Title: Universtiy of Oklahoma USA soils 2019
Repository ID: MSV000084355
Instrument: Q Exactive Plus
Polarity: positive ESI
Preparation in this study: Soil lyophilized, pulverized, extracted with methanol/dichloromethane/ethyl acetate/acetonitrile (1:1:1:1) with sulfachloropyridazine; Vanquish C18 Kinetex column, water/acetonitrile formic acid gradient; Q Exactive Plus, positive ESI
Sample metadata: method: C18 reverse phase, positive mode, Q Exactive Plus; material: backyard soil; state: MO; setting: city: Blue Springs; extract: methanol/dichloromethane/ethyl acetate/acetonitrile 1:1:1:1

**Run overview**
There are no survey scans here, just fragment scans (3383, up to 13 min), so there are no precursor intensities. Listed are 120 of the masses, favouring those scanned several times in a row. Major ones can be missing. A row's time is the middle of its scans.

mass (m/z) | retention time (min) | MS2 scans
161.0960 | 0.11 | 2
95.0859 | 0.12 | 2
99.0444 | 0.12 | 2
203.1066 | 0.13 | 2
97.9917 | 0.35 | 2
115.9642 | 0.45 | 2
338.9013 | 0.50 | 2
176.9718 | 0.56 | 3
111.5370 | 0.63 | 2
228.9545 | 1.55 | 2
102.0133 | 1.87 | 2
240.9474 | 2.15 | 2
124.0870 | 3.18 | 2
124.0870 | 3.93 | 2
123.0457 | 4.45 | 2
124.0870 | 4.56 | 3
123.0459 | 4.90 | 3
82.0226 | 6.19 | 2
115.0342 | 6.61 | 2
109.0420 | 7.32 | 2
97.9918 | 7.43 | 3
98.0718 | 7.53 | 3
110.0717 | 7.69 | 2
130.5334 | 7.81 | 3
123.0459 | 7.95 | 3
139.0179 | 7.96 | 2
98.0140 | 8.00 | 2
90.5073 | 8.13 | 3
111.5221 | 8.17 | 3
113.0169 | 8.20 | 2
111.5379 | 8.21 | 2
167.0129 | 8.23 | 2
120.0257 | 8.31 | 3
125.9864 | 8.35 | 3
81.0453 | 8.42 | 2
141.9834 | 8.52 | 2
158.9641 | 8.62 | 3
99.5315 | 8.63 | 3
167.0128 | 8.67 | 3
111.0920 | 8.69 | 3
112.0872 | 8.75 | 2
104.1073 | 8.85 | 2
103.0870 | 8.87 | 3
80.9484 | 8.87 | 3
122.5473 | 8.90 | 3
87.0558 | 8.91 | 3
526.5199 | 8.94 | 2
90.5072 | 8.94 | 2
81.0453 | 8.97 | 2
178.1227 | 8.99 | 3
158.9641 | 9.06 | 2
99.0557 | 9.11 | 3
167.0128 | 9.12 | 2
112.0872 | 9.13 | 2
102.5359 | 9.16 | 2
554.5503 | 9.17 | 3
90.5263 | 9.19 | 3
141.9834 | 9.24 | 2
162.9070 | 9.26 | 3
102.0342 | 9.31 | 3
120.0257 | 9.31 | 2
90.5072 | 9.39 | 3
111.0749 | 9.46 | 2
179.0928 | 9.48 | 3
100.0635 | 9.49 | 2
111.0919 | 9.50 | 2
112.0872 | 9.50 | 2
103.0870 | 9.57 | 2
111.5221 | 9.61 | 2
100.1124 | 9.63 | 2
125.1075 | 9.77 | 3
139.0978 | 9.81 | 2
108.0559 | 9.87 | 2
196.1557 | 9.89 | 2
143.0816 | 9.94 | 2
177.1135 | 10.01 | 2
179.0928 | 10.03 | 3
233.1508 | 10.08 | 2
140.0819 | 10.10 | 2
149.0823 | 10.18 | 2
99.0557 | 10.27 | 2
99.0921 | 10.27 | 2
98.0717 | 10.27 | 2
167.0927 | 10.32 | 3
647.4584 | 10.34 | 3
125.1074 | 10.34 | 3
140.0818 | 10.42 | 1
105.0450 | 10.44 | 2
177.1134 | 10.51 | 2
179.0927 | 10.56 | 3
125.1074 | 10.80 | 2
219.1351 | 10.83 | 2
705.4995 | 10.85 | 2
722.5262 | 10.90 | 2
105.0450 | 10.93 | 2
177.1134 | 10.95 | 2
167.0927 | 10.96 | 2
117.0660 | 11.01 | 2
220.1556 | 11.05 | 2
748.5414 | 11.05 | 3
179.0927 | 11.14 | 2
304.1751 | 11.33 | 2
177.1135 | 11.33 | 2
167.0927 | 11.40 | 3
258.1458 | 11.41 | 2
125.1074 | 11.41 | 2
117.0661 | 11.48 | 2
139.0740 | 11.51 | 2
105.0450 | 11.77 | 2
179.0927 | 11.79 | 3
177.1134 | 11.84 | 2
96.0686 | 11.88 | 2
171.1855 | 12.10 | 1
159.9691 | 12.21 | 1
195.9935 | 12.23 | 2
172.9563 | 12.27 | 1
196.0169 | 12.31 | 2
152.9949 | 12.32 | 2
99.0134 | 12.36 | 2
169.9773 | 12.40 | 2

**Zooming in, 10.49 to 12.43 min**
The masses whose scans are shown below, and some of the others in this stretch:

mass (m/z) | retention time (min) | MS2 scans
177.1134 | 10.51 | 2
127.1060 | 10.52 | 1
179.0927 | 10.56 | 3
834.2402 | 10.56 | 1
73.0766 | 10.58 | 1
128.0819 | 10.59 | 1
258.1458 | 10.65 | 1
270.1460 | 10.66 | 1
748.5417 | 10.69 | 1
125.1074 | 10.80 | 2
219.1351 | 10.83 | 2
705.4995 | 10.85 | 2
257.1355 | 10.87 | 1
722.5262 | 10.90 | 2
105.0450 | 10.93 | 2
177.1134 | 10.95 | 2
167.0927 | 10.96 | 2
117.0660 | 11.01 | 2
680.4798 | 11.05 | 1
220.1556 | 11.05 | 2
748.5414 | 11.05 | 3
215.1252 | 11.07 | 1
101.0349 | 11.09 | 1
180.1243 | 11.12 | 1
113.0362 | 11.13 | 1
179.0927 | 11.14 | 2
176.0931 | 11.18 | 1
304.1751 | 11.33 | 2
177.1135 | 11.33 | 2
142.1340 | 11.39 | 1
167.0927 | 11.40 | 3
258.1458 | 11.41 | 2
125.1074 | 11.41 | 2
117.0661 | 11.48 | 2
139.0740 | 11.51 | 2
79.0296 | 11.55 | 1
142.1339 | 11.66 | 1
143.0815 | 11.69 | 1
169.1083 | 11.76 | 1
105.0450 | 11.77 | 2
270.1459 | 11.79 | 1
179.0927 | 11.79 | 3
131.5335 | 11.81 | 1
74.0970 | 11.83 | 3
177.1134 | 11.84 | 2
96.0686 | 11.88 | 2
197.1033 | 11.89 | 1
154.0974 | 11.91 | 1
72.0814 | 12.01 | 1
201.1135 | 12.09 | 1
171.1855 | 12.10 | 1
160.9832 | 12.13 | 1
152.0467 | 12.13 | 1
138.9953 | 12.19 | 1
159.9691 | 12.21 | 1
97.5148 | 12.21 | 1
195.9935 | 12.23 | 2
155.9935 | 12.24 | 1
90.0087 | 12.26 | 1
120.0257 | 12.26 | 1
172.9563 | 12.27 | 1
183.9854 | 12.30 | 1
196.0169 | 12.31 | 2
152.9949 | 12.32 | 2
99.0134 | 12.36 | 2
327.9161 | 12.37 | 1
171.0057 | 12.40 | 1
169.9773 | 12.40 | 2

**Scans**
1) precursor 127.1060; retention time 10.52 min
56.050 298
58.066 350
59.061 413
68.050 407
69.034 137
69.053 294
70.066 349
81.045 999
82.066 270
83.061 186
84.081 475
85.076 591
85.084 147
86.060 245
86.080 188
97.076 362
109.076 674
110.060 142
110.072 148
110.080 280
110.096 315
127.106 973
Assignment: No confident formula. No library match.

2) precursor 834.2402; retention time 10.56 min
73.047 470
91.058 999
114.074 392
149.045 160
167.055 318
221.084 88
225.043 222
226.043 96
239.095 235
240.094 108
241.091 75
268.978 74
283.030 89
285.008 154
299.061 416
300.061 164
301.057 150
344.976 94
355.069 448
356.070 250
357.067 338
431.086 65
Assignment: Likely siloxane background ion.

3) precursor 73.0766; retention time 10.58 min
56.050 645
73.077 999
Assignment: Losses from the precursor: NH3 to 56.050. Best ion formula, uncertain: C3H9N2+. This scan alone may not settle the call.
Ranked candidates for C3H8N2 [M+H]+: 10% 3-methylaziridin-2-amine, CC1NC1N; 5% 1-iminopropan-2-amine, CC(N)C=N; 4% imidazolidine, C1CNCN1; 81% other

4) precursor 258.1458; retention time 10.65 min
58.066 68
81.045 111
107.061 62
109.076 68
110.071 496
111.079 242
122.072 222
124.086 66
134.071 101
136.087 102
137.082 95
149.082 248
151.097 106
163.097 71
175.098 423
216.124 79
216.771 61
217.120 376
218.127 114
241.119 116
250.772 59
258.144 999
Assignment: Losses from the precursor: NH3 to 241.119. Small ions: 124.086 C6H10N3+, 109.076 C6H9N2+, 107.061 C6H7N2+, 81.045 C4H5N2+, 58.066 C3H8N+. Ranked ion formulas (unconfirmed): C11H20N3O4+ 0.86. The first would be C11H19N3O4 as [M+H]+. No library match.

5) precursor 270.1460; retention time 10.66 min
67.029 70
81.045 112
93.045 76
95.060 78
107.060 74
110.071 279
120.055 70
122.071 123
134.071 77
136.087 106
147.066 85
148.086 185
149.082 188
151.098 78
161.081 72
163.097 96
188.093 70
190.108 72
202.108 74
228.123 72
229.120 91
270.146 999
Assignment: Small ions: 107.060 C6H7N2+, 95.060 C5H7N2+, 81.045 C4H5N2+, 67.029 C3H3N2+. No confident formula. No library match.

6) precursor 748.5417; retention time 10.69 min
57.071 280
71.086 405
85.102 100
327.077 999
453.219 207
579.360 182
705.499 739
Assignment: Small ions: 85.102 C6H13+, 71.086 C5H11+, 57.071 C4H9+. No confident formula. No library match.

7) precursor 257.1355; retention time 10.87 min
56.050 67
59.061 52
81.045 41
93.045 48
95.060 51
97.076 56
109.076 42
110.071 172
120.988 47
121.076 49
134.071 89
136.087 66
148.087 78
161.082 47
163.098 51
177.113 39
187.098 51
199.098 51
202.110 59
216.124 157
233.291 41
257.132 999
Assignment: Small ions: 148.087 C8H10N3+, 121.076 C7H9N2+, 95.060 C5H7N2+, 59.061 C2H7N2+, 56.050 C3H6N+. Ranked ion formulas (unconfirmed): C9H17N6O3+ 0.12. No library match.

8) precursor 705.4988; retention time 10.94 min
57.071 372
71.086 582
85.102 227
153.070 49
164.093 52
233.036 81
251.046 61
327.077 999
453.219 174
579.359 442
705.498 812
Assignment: Best ion formula, uncertain: C45H70O4P+.
Ranked candidates for C45H69O4P [M+H]+: 9% tris(2-nonylphenyl) phosphate, CCCCCCCCCc1ccccc1OP(=O)(Oc1ccccc1CCCCCCCCC)Oc1ccccc1CCCCCCCCC; 7% tris[2-(7-methyloctyl)phenyl] phosphate, CC(C)CCCCCCc1ccccc1OP(=O)(Oc1ccccc1CCCCCCC(C)C)Oc1ccccc1CCCCCCC(C)C; 7% tris(4-nonylphenyl) phosphate, CCCCCCCCCc1ccc(OP(=O)(Oc2ccc(CCCCCCCCC)cc2)Oc2ccc(CCCCCCCCC)cc2)cc1; 4% CCCCCCC(C)(C)c1ccc(OP(=O)(Oc2ccc(C(C)(C)CCCCCC)cc2)Oc2ccc(C(C)(C)CCCCCC)cc2)cc1 (in silico); 73% other

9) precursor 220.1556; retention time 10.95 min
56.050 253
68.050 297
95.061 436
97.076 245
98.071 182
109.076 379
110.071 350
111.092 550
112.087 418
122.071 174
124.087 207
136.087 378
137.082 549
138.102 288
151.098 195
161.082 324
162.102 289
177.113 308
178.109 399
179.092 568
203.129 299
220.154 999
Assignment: Losses from the precursor: NH3 to 203.129, C3H6 to 178.109, C3H9N to 161.082. Best ion formula, uncertain: C11H18N5+.

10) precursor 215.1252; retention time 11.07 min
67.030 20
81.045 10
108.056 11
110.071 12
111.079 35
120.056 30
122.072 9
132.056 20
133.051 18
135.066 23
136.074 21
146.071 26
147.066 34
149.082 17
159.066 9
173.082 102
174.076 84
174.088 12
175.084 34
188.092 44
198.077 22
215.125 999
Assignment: No confident formula. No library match.

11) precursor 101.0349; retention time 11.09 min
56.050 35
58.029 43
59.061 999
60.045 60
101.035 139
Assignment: The ion is C3H5N2O2+. This scan alone may not settle the call. Much of the strong signal is not assigned to this ion.

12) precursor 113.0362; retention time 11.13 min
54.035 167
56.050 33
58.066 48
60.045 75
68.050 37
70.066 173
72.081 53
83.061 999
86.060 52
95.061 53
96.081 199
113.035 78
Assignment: Likely formula C4H4N2O2 ([M+H]+, ion C4H5N2O2+). Much of the strong signal is not assigned to this ion.

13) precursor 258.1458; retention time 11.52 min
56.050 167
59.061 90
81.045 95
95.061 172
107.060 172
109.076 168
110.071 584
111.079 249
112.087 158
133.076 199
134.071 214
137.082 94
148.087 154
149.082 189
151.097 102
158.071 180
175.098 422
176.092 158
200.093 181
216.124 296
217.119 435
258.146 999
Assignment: Losses from the precursor: C6H10O4 to 112.087. Small ions: 109.076 C6H9N2+, 107.060 C6H7N2+, 95.061 C5H7N2+, 81.045 C4H5N2+, 56.050 C3H6N+. Ranked ion formulas (unconfirmed): C11H20N3O4+ 0.82. The first would be C11H19N3O4 as [M+H]+. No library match.

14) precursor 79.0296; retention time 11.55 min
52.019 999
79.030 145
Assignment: Losses from the precursor: HCN to 52.019. Likely formula C4H2N2 ([M+H]+, ion C4H3N2+). This scan alone may not settle the call.

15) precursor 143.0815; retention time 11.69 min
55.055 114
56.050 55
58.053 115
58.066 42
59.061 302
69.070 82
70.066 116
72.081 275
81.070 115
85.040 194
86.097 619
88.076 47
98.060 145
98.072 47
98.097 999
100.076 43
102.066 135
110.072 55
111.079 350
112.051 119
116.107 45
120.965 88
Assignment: Losses from the precursor: CH3NO to 98.060. The ion is C6H11N2O2+. Much of the strong signal is not assigned to this ion.

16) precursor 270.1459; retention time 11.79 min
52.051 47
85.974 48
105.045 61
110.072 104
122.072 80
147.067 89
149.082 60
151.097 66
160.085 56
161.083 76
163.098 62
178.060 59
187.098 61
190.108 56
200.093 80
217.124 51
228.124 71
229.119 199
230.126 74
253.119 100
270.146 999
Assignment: Losses from the precursor: NH3 to 253.119. Best ion formula, uncertain: C13H16N7+. This scan alone may not settle the call.

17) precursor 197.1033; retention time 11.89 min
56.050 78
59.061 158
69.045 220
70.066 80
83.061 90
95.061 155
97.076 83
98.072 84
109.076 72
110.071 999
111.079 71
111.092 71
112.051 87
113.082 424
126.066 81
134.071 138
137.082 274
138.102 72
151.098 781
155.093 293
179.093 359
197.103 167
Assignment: Losses from the precursor: H2O to 179.093, C2H2O to 155.093, CH2O2 to 151.098, C2H4O2 to 137.082. Best ion formula, uncertain: C8H13N4O2+.

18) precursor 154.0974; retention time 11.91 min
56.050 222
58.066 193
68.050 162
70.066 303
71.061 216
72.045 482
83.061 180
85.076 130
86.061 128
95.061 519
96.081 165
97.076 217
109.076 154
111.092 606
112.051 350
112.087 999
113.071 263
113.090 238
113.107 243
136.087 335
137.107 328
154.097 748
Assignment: Losses from the precursor: H2O to 136.087, C2H2O to 112.087, C3H6 to 112.051, HNCO to 111.092. Likely formula C7H11N3O ([M+H]+, ion C7H12N3O+).
Ranked candidates for C7H11N3O [M+H]+: 37% N-Acetylhistamine, CC(=O)NCCc1c[nH]cn1; 63% other

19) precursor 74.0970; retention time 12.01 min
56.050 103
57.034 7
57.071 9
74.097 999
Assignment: Best ion formula, uncertain: C4H12N+. May be an in-source fragment.

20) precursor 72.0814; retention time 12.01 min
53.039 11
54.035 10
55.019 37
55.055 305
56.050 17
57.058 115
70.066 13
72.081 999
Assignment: Losses from the precursor: NH3 to 55.055. Likely formula C4H9N ([M+H]+, ion C4H10N+).
Ranked candidates: 42% Pyrrolidine, C1CCNC1 as [M+H]+; 5% 1-amino-2-methylpropan-2-ol, CC(C)(O)CN as [M+H-H2O]+; 53% other

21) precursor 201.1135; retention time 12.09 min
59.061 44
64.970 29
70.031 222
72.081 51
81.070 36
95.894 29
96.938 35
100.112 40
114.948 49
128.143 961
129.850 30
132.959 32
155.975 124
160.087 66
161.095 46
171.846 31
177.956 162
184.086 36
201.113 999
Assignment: Best ion formula, uncertain: C11H13N4+. Another ion of the same compound would help confirm this. Much of the strong signal is not assigned to this ion.

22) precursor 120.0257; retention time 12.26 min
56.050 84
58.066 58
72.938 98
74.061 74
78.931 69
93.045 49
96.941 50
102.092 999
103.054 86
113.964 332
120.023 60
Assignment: No confident formula. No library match.

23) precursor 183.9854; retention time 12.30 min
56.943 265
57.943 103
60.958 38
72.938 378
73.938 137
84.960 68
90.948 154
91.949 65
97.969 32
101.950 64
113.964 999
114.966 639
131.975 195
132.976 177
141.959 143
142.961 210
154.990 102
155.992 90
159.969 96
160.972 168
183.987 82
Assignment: Likely inorganic or metal-containing ion.

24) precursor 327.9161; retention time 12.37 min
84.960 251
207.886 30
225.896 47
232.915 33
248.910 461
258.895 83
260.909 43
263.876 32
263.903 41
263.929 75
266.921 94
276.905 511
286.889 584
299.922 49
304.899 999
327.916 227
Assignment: Likely inorganic or metal-containing ion.

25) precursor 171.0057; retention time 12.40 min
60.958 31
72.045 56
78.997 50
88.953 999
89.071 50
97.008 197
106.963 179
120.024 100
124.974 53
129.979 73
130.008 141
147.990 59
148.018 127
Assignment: No confident formula. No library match.

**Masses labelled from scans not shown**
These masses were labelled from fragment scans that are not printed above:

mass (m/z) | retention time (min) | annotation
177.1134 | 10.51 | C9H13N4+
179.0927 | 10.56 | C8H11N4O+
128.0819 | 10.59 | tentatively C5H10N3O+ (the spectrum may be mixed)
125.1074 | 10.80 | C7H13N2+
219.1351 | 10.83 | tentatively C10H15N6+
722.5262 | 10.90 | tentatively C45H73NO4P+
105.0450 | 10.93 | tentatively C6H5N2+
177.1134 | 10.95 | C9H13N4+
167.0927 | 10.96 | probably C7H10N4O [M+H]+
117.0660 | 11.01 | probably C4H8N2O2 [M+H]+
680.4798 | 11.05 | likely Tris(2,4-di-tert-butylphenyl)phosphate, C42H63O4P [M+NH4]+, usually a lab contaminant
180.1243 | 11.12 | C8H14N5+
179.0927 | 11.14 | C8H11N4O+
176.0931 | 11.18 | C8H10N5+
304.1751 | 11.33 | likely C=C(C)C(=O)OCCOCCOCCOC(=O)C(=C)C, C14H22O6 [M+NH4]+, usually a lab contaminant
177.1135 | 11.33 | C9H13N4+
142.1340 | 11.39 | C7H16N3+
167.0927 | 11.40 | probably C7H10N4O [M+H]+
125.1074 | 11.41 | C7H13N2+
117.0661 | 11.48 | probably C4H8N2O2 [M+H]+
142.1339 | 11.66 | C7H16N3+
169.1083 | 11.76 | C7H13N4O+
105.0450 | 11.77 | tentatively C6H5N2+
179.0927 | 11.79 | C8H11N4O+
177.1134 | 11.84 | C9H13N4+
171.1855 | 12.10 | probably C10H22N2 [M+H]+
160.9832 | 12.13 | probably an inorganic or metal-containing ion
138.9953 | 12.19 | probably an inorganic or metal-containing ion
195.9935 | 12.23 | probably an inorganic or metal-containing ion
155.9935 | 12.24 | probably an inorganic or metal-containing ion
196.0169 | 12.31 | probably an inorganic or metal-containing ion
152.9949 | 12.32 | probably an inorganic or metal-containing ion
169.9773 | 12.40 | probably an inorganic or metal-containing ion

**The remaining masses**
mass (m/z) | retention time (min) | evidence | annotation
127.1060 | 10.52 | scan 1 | unlabelled
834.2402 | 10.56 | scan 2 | probably a siloxane background ion
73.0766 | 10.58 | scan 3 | tentatively C3H9N2+
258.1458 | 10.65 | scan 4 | unlabelled
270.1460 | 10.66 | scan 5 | unlabelled
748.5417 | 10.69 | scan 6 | unlabelled
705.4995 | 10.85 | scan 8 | tentatively C45H70O4P+
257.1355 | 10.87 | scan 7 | unlabelled
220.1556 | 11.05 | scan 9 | tentatively C11H18N5+
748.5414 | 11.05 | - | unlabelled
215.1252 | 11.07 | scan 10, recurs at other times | unlabelled (perhaps background, or a peak's tail)
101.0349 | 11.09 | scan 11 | probably C3H5N2O2+ (the spectrum may be mixed)
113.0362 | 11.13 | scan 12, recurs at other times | probably C4H4N2O2 [M+H]+ (the spectrum may be mixed) (perhaps background, or a peak's tail)
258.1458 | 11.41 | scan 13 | unlabelled
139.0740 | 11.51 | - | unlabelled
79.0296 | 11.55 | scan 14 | probably C4H2N2 [M+H]+
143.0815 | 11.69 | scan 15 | probably C6H11N2O2+ (the spectrum may be mixed)
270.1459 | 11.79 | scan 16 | tentatively C13H16N7+
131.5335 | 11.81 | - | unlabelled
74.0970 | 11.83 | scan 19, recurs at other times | tentatively C4H12N+ (perhaps background, or a peak's tail)
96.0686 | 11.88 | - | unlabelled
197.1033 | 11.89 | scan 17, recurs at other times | tentatively C8H13N4O2+ (perhaps background, or a peak's tail)
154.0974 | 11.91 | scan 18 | probably C7H11N3O [M+H]+
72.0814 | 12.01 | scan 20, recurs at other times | probably C4H9N [M+H]+ (perhaps background, or a peak's tail)
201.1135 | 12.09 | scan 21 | tentatively C11H13N4+ (the spectrum may be mixed)
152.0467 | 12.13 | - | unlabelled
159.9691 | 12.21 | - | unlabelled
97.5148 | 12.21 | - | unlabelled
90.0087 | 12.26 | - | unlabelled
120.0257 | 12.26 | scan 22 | unlabelled
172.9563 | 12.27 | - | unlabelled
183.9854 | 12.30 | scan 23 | probably an inorganic or metal-containing ion
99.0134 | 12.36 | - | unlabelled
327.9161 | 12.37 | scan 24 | probably an inorganic or metal-containing ion
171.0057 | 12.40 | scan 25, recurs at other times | unlabelled (perhaps background, or a peak's tail)